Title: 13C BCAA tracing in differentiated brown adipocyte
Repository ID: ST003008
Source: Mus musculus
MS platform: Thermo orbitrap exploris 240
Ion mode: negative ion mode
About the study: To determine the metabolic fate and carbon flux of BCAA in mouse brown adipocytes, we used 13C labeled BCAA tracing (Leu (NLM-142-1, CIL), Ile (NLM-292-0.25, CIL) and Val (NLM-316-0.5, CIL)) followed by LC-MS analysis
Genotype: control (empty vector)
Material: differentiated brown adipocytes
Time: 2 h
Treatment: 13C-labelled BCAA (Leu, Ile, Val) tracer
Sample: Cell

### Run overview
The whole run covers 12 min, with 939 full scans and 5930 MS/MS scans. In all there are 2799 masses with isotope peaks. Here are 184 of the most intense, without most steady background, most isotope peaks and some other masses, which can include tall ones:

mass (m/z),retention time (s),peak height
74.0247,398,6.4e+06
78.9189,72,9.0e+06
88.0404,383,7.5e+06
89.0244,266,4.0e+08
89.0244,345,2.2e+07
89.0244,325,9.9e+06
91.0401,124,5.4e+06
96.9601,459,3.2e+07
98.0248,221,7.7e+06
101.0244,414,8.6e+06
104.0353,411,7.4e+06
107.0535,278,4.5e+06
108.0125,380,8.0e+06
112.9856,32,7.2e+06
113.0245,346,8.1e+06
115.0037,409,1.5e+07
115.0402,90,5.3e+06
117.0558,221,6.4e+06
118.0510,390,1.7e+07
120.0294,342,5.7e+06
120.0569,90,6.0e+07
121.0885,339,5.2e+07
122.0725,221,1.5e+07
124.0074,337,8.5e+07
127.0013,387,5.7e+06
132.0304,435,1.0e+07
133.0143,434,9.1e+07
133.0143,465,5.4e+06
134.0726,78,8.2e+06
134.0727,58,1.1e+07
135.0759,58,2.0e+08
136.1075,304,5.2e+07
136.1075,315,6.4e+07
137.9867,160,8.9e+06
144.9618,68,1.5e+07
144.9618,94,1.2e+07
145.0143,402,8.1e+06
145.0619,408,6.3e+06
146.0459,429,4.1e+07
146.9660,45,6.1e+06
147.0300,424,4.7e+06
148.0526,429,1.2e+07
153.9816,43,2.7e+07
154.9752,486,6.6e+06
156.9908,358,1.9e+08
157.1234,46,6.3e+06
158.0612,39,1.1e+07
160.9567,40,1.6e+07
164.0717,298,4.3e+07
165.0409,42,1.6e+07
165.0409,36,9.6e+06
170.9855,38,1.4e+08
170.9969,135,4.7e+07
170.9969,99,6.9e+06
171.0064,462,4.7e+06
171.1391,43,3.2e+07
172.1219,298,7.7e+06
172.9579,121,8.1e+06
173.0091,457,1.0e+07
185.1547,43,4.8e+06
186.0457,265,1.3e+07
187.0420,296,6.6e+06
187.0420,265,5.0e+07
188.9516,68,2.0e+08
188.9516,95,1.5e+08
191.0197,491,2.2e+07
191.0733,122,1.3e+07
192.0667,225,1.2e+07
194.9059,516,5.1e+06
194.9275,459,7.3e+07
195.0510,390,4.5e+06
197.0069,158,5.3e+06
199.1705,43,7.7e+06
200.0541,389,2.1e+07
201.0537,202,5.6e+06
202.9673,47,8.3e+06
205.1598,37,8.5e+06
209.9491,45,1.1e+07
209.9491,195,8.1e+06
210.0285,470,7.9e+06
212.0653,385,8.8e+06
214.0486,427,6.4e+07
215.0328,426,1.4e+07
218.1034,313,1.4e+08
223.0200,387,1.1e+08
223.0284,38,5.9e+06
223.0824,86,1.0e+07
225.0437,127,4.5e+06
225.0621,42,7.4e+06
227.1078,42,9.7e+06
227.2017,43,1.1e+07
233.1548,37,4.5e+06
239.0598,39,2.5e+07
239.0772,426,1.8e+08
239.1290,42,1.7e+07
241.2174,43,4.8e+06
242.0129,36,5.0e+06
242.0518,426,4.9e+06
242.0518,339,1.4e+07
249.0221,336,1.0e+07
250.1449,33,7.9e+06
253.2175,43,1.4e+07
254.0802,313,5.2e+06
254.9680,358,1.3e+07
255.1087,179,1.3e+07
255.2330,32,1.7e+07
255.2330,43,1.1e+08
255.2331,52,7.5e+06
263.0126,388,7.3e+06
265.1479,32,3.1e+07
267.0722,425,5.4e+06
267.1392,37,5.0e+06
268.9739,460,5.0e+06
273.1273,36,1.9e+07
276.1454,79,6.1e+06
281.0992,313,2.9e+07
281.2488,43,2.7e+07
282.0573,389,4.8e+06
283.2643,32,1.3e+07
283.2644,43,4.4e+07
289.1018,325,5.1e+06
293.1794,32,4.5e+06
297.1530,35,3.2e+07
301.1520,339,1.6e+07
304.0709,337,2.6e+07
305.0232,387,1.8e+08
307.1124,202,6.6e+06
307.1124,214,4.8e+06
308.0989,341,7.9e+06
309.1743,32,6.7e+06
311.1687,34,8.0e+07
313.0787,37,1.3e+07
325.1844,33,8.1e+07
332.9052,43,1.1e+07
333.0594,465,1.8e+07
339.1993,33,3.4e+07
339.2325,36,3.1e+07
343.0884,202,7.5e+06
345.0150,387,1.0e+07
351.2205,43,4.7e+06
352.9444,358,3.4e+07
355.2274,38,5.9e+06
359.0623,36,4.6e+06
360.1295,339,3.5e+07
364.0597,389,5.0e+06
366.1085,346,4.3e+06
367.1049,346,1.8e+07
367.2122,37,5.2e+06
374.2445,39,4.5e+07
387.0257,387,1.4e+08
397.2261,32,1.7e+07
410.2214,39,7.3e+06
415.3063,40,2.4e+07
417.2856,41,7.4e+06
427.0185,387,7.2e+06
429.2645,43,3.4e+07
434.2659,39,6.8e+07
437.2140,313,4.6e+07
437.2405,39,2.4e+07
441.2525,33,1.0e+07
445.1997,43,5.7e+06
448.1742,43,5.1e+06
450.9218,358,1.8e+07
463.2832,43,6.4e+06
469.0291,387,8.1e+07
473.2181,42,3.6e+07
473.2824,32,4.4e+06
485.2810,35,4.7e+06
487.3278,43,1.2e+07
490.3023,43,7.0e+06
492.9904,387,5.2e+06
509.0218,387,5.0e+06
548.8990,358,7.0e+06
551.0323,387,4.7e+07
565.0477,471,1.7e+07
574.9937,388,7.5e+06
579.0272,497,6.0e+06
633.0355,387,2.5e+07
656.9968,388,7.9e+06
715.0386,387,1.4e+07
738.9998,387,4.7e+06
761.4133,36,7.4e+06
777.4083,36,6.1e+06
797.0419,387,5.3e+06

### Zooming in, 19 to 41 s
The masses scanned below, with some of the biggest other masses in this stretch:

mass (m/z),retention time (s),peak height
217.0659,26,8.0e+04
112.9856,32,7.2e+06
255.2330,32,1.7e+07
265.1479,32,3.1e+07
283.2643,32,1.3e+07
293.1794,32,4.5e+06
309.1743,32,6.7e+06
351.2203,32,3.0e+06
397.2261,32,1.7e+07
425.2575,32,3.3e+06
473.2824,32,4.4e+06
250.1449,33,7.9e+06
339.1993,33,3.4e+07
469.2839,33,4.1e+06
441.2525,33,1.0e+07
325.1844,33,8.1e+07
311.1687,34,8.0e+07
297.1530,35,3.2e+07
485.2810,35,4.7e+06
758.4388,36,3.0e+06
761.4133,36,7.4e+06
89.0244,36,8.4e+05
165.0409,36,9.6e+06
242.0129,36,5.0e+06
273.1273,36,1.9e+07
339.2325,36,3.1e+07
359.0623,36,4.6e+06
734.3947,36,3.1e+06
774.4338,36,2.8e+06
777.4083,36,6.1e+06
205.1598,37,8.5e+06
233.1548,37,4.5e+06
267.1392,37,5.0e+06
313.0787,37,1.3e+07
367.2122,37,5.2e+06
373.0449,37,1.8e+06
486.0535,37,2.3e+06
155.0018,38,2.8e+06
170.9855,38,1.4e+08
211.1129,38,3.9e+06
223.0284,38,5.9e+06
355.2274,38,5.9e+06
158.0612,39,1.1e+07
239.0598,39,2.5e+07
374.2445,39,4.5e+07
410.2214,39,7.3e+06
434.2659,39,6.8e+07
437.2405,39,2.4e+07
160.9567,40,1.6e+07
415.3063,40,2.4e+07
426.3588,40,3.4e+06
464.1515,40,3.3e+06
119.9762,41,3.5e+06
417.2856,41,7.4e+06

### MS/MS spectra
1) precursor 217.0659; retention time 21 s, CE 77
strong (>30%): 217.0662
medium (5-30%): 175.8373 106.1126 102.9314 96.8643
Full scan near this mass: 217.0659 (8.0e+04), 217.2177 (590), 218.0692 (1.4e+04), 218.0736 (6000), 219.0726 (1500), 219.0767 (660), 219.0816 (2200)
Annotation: Ion formula probably C16H9O-.

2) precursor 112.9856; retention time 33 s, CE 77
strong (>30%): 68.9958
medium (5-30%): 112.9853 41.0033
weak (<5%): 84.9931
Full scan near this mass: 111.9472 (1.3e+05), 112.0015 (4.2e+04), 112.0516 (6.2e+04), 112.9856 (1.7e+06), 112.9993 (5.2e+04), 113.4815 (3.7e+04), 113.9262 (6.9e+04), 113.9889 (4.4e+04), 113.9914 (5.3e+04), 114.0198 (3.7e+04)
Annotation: Likely Trifluoroacetic acid, O=C(O)C(F)(F)F (C2HF3O2, [M-H]-). (p = 0.82).
Peak assignments: 68.9958: CF3- (loss of CO2); 112.9853: C2F3O2- precursor
Ranked candidates for C2HF3O2 [M-H]-: Trifluoroacetic acid, O=C(O)C(F)(F)F 82%; other 18%

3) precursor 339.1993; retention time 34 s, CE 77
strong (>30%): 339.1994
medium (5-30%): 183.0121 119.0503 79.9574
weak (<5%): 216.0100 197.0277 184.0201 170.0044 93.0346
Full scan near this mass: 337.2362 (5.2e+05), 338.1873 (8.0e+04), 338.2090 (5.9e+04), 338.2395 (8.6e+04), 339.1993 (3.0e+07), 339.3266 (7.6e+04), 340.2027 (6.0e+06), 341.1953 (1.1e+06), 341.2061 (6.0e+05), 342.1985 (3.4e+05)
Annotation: Reads as calcium adduct ion (CaC13H35N2O3S-). (p = 0.50)

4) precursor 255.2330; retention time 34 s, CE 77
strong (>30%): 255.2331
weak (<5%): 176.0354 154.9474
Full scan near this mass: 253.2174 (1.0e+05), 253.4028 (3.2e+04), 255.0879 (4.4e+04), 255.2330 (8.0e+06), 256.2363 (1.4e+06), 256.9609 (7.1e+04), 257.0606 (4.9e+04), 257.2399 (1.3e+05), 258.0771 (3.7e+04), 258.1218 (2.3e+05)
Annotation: Composition C16H31O2-; not identified further. A better scan would help confirm this.

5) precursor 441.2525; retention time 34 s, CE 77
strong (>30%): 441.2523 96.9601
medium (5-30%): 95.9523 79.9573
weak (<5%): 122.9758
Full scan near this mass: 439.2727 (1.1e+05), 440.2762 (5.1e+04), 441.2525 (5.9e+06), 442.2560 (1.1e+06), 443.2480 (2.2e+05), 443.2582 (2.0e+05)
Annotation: [M-H]- of C20H42O8S; a weak lead is CCCCCCCCCCCCOCCOCCOCCOCCOS(=O)(=O)O or something close to it. (p = 0.57).
Peak assignments: 96.9601: HO4S-; 122.9758: C2H3O4S-; 441.2523: C20H41O8S- precursor

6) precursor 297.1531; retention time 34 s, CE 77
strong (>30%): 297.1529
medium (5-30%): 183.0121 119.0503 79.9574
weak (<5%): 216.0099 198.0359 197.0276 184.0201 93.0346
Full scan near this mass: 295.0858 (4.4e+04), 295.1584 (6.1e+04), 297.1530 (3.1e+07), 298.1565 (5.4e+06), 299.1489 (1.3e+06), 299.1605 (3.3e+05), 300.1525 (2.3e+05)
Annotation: [M-H]- of C16H26O3S; a weak lead is 4-decan-3-ylbenzenesulfonic acid, CCCCCCCC(CC)c1ccc(S(=O)(=O)O)cc1 or something close to it. (p = 0.51).
Peak assignments: 93.0346: C6H5O-; 119.0503: C8H7O-; 183.0121: C8H7O3S-; 297.1529: C16H25O3S- precursor
Ranked candidates for C16H26O3S [M-H]-: 4-decan-3-ylbenzenesulfonic acid, CCCCCCCC(CC)c1ccc(S(=O)(=O)O)cc1 26%; 4-decan-5-ylbenzenesulfonic acid, CCCCCC(CCCC)c1ccc(S(=O)(=O)O)cc1 13%; C10-LAS, CCCCCCC(CCC)c1ccc(S(=O)(=O)O)cc1 10%; 4-decan-2-ylbenzenesulfonic acid, CCCCCCCCC(C)c1ccc(S(=O)(=O)O)cc1 9%; other 42%

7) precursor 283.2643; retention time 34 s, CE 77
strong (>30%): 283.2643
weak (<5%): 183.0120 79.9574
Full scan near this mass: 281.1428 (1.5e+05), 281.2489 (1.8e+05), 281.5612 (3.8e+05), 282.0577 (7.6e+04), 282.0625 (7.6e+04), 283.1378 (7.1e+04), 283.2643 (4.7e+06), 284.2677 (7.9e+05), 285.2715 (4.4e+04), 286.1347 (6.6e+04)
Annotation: Composition C18H35O2-; not identified further.

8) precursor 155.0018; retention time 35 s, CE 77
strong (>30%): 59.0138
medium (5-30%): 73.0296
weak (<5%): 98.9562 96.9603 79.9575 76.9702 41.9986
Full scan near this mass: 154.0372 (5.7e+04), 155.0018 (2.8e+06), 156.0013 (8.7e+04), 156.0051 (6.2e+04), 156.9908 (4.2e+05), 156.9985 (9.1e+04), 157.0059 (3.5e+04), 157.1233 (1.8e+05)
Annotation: Ion C3H7O5S-; neutral C3H8O5S, RDBE 0; structure open.
Peak assignments: 59.0138: C2H3O2- (loss of CH4O3S); 73.0296: C3H5O2- (loss of H2O3S); 76.9702: CHO2S- (loss of C2H6O3); 96.9603: HO4S- (loss of C3H6O)

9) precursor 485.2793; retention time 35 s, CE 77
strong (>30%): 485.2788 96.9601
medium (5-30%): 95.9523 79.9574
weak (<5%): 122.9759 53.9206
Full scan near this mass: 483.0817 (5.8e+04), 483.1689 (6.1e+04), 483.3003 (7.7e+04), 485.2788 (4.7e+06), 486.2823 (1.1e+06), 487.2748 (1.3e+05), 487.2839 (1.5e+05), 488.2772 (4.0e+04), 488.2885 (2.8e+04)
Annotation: Ranked ion formulas (unconfirmed): C22H45O9S- 0.88. Under C22H45O9S-: assigned product ions: 122.9759 C2H3O4S-, 96.9601 HO4S-. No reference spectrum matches.

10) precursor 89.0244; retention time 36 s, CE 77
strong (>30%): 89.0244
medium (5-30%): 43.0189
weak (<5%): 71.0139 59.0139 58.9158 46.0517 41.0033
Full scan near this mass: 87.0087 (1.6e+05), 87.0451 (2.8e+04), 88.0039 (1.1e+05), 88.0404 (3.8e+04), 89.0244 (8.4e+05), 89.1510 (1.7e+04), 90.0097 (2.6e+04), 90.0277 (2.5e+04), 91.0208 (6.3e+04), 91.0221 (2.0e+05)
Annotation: Composition C3H5O3-; not identified further. (p = 1.00).
Peak assignments: 41.0033: C2HO- (loss of CH4O2); 43.0189: C2H3O- (loss of CH2O2); 59.0139: C2H3O2- (loss of CH2O); 71.0139: C3H3O2- (loss of H2O); 89.0244: C3H5O3- precursor

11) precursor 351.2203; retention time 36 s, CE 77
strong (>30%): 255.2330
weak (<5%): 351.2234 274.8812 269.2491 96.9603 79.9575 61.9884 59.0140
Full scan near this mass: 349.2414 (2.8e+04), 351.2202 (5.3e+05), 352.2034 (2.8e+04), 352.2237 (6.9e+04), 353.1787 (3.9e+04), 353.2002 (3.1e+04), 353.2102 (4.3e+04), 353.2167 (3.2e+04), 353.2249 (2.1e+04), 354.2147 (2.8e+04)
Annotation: Composition C17H35O5S-; not identified further. This ion alone may not settle the call. (p = 0.93).
Peak assignments: 255.2330: C16H31O2- (loss of CH4O3S); 351.2234: C17H35O5S- precursor

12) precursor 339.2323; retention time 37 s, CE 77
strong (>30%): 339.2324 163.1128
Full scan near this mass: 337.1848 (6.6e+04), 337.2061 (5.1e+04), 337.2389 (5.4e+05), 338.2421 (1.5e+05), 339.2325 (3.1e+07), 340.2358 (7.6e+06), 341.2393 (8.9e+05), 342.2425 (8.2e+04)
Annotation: Likely 2,2`-Methylenebis(6-tert-butyl-p-cresol), Cc1cc(Cc2cc(C)cc(C(C)(C)C)c2O)c(O)c(C(C)(C)C)c1 (C23H32O2, [M-H]-). A better scan would help confirm this. (p = 0.80).
Peak assignments: 163.1128: C11H15O-; 339.2324: C23H31O2- precursor
Ranked candidates for C23H32O2 [M-H]-: 2,2`-Methylenebis(6-tert-butyl-p-cresol), Cc1cc(Cc2cc(C)cc(C(C)(C)C)c2O)c(O)c(C(C)(C)C)c1 80%; other 20%

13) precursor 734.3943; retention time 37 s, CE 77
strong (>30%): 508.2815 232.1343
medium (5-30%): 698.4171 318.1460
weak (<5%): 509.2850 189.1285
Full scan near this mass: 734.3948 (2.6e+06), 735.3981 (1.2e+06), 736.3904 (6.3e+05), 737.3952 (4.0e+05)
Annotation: [M+Cl]- of C42H57N3O6; probably Antioxidant TH-1790, Cc1cc(C(C)(C)C)c(O)c(C)c1Cn1c(=O)n(Cc2c(C)cc(C(C)(C)C)c(O)c2C)c(=O)n(Cc2c(C)cc(C(C)(C)C)c(O)c2C)c1=O or a near isomer. (p = 0.81).
Peak assignments: 232.1343: C14H18NO2-; 318.1460: C16H20N3O4-; 508.2815: C29H38N3O5-; 698.4171: C42H56N3O6- (loss of HCl)
Ranked candidates for C42H57N3O6 [M+Cl]-: Antioxidant TH-1790, Cc1cc(C(C)(C)C)c(O)c(C)c1Cn1c(=O)n(Cc2c(C)cc(C(C)(C)C)c(O)c2C)c(=O)n(Cc2c(C)cc(C(C)(C)C)c(O)c2C)c1=O 37%; CCCCc1cc(C)c(Cn2c(=O)n(Cc3c(C)cc(CCCC)c(O)c3C)c(=O)n(Cc3c(C)cc(CCCC)c(O)c3C)c2=O)c(C)c1O 10%; Cc1c(O)cc(C(C)(C)C)c(C)c1Cn1c(=O)n(Cc2c(C)c(O)cc(C(C)(C)C)c2C)c(=O)n(Cc2c(C)c(O)cc(C(C)(C)C)c2C)c1=O 10%; CCC(C)c1cc(C)c(Cn2c(=O)n(Cc3c(C)cc(C(C)CC)c(O)c3C)c(=O)n(Cc3c(C)cc(C(C)CC)c(O)c3C)c2=O)c(C)c1O 5%; CC(C)c1cc(Cn2c(=O)n(Cc3cc(C(C)C)c(O)c(C(C)C)c3)c(=O)n(Cc3cc(C(C)C)c(O)c(C(C)C)c3)c2=O)cc(C(C)C)c1O 5%; other 33%

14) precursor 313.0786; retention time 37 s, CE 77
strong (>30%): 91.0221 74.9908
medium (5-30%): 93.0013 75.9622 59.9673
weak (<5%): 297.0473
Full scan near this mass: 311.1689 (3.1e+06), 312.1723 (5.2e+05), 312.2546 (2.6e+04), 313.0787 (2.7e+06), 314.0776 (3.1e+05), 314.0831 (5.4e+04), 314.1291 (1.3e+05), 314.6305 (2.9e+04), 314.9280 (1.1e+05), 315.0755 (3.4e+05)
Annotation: Ranked ion formulas (unconfirmed): C11H21O6S2- 0.78. Top candidate: [M-H]- of C11H22O6S2. Under C11H21O6S2-: assigned ions: 93.0013 C2H5O2S-, 91.0221 C3H7OS-, 74.9908 C2H3OS-. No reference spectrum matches.

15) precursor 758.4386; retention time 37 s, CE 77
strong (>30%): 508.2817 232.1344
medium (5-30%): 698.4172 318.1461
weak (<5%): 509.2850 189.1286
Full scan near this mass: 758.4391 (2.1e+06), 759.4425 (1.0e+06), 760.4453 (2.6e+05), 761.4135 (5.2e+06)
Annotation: Elutes with scan 13, and the two masses fit one molecule, C42H57N3O6, as [M+Cl]- there and [M+CH3COO]- here. Tentatively Antioxidant TH-1790, Cc1cc(C(C)(C)C)c(O)c(C)c1Cn1c(=O)n(Cc2c(C)cc(C(C)(C)C)c(O)c2C)c(=O)n(Cc2c(C)cc(C(C)(C)C)c(O)c2C)c1=O (C42H57N3O6, [M+CH3COO]-). (p = 0.50).
Peak assignments: 232.1344: C14H18NO2-; 318.1461: C16H20N3O4-; 508.2817: C29H38N3O5-; 698.4172: C42H56N3O6- (loss of C2H4O2)
Ranked candidates for C42H57N3O6 [M+CH3COO]-: Antioxidant TH-1790, Cc1cc(C(C)(C)C)c(O)c(C)c1Cn1c(=O)n(Cc2c(C)cc(C(C)(C)C)c(O)c2C)c(=O)n(Cc2c(C)cc(C(C)(C)C)c(O)c2C)c1=O 50%; CCCCc1cc(C)c(Cn2c(=O)n(Cc3c(C)cc(CCCC)c(O)c3C)c(=O)n(Cc3c(C)cc(CCCC)c(O)c3C)c2=O)c(C)c1O 8%; Cc1c(O)cc(C(C)(C)C)c(C)c1Cn1c(=O)n(Cc2c(C)c(O)cc(C(C)(C)C)c2C)c(=O)n(Cc2c(C)c(O)cc(C(C)(C)C)c2C)c1=O 7%; Cc1cc(CC(C)C)c(O)c(C)c1Cn1c(=O)n(Cc2c(C)cc(CC(C)C)c(O)c2C)c(=O)n(Cc2c(C)cc(CC(C)C)c(O)c2C)c1=O 6%; CCC(C)c1cc(C)c(Cn2c(=O)n(Cc3c(C)cc(C(C)CC)c(O)c3C)c(=O)n(Cc3c(C)cc(C(C)CC)c(O)c3C)c2=O)c(C)c1O 4%; other 25%

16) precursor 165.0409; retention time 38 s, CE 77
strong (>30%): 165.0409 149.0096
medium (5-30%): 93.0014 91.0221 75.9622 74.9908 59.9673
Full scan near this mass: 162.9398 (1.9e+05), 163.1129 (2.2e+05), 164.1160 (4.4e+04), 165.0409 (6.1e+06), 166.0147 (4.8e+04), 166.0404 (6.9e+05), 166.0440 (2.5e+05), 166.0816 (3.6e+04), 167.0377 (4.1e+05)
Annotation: Ranked ion formulas (unconfirmed): C6H13OS2- 0.64. Top candidate: [M-H]- of C6H14OS2. Under C6H13OS2-: fragment formulas: 149.0096 C5H9OS2-, 91.0221 C3H7OS-, 74.9908 C2H3OS-. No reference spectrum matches.

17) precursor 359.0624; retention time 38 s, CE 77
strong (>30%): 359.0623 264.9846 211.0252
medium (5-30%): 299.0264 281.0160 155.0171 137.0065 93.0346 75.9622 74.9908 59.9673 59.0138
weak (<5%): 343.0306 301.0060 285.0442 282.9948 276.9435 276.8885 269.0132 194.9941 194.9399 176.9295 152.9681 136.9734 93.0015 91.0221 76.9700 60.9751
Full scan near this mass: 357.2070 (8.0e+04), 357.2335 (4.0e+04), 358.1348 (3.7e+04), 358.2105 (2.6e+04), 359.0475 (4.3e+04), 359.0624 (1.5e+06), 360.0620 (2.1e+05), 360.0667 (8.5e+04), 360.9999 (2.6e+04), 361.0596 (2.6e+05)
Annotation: Neutral losses: C6H6 to 281.0160. Small ions: 93.0346 C6H5O-, 59.0138 C2H3O2-. Commonly read as 93.0346 (phenolate), though other structures fit. Formula: undetermined. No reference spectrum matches.

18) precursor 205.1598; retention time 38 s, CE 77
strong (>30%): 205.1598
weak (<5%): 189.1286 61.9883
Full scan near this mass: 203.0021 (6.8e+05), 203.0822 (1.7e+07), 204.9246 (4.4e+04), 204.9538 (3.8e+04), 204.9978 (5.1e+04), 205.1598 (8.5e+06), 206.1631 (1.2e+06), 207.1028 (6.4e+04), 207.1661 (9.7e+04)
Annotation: Composition C14H21O-; not identified further.

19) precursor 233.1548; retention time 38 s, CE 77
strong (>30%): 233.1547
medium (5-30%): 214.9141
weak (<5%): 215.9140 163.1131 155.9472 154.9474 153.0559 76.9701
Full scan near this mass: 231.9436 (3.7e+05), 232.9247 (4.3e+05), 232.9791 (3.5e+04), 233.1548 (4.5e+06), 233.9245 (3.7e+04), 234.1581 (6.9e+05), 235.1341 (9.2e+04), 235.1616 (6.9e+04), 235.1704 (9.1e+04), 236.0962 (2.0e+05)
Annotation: Reads as inorganic or metal-containing ion. (p = 0.80)

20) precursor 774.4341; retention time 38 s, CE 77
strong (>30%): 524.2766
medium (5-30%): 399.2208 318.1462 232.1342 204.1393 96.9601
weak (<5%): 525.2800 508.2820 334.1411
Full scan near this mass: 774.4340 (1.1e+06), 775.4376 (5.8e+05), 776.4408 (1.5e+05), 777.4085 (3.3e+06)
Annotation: Ion formula probably C44H60N3O9-. (p = 0.50).
Peak assignments: 204.1393: C13H18NO-; 232.1342: C14H18NO2-; 318.1462: C16H20N3O4-; 399.2208: C27H29NO2-•; 508.2820: C29H38N3O5-; 524.2766: C29H38N3O6-

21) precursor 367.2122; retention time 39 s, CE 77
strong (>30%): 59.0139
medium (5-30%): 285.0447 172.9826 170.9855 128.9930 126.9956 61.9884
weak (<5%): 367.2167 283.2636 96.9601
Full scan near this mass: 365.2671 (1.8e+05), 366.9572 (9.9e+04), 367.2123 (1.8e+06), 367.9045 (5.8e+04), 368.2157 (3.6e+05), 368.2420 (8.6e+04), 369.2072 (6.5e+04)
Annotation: Small ions: 59.0139 C2H3O2-. Ranked ion formulas (unconfirmed): C20H31O6- 0.49. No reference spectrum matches.

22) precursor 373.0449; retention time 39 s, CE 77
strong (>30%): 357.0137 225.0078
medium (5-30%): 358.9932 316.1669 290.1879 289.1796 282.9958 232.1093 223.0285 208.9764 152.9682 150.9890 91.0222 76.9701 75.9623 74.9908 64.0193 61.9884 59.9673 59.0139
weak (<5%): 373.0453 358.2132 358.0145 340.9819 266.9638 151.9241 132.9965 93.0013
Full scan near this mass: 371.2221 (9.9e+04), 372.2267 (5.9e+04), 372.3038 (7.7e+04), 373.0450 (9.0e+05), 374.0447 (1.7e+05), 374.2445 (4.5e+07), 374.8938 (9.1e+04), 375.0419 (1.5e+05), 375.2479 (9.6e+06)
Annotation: Small ions: 64.0193 C4H2N-, 59.0139 C2H3O2-. Ranked ion formulas (unconfirmed): C15H18ClN2O3S2- 0.10. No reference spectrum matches.

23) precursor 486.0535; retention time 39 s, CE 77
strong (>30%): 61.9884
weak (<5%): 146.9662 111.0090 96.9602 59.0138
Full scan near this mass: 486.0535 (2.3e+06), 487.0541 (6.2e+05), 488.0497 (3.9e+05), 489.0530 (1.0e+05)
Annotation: Ranked ion formulas (unconfirmed): C22H17ClN3O6S- 0.13. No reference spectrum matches.

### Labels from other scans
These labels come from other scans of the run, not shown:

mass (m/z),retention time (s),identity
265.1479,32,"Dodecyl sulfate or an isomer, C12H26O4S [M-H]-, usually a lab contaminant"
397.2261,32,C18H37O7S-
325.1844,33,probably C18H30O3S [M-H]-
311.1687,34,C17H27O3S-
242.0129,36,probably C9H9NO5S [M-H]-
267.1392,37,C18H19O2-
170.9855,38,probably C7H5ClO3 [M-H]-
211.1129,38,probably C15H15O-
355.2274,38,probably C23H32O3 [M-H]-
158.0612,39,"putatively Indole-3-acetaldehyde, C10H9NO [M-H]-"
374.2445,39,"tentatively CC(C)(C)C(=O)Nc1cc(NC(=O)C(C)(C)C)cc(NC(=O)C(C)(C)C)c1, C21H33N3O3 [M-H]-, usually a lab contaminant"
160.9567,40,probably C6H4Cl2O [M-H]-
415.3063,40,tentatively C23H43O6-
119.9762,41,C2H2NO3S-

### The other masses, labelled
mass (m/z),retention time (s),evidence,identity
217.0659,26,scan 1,tentatively C16H9O-
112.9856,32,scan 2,"likely Trifluoroacetic acid, C2HF3O2 [M-H]-, usually a lab contaminant"
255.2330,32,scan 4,probably C16H31O2-
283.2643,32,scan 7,probably C18H35O2-
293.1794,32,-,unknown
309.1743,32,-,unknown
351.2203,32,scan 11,probably C17H35O5S-
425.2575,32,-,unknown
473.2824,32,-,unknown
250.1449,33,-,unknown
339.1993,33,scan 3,probably a calcium adduct ion
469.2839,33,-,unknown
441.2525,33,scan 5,"tentatively CCCCCCCCCCCCOCCOCCOCCOCCOS(=O)(=O)O or an isomer, C20H42O8S [M-H]-, usually a lab contaminant"
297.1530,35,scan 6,"tentatively 4-decan-3-ylbenzenesulfonic acid or an isomer, C16H26O3S [M-H]-, usually a lab contaminant"
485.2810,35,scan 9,unknown
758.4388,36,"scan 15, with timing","probably [M+CH3COO]- of the molecule that gives 734.3947 (likely Antioxidant TH-1790 or an isomer), usually a lab contaminant"
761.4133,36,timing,"probably [M+NO3]- of the molecule that gives 734.3947 (likely Antioxidant TH-1790 or an isomer), usually a lab contaminant"
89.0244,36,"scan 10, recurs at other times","C3H5O3- (perhaps background, or a peak's tail)"
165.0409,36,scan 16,unknown
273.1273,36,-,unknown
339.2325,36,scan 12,"likely 2,2`-Methylenebis(6-tert-butyl-p-cresol), C23H32O2 [M-H]-, usually a lab contaminant"
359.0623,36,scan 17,unknown
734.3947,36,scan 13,"likely Antioxidant TH-1790 or an isomer, C42H57N3O6 [M+Cl]-, usually a lab contaminant"
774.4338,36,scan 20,tentatively C44H60N3O9-
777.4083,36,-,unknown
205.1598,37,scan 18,probably C14H21O-
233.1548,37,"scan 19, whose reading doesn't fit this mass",unknown
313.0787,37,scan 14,unknown
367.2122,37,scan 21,unknown
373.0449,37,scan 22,unknown
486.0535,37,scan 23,unknown
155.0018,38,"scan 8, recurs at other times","C3H7O5S- (perhaps background, or a peak's tail)"
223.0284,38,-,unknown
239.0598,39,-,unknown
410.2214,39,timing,"probably [M+Cl]- of the molecule that gives 374.2445 (C21H33N3O3), usually a lab contaminant"
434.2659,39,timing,"probably [M+CH3COO]- of the molecule that gives 374.2445 (C21H33N3O3), usually a lab contaminant"
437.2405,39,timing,"probably [M+NO3]- of the molecule that gives 374.2445 (C21H33N3O3), usually a lab contaminant"
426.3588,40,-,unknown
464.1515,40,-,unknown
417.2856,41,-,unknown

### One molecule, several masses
- At 36 s, 3 masses probably come from one molecule, likely Antioxidant TH-1790 or an isomer (C42H57N3O6), usually a lab contaminant: 734.3947 [M+Cl]-, 758.4388 [M+CH3COO]- and 761.4133 [M+NO3]-.
- At 39 s, 4 masses probably come from one molecule, tentatively CC(C)(C)C(=O)Nc1cc(NC(=O)C(C)(C)C)cc(NC(=O)C(C)(C)C)c1 (C21H33N3O3), usually a lab contaminant: 374.2445 [M-H]-, 434.2659 [M+CH3COO]-, 410.2214 [M+Cl]- and 437.2405 [M+NO3]-.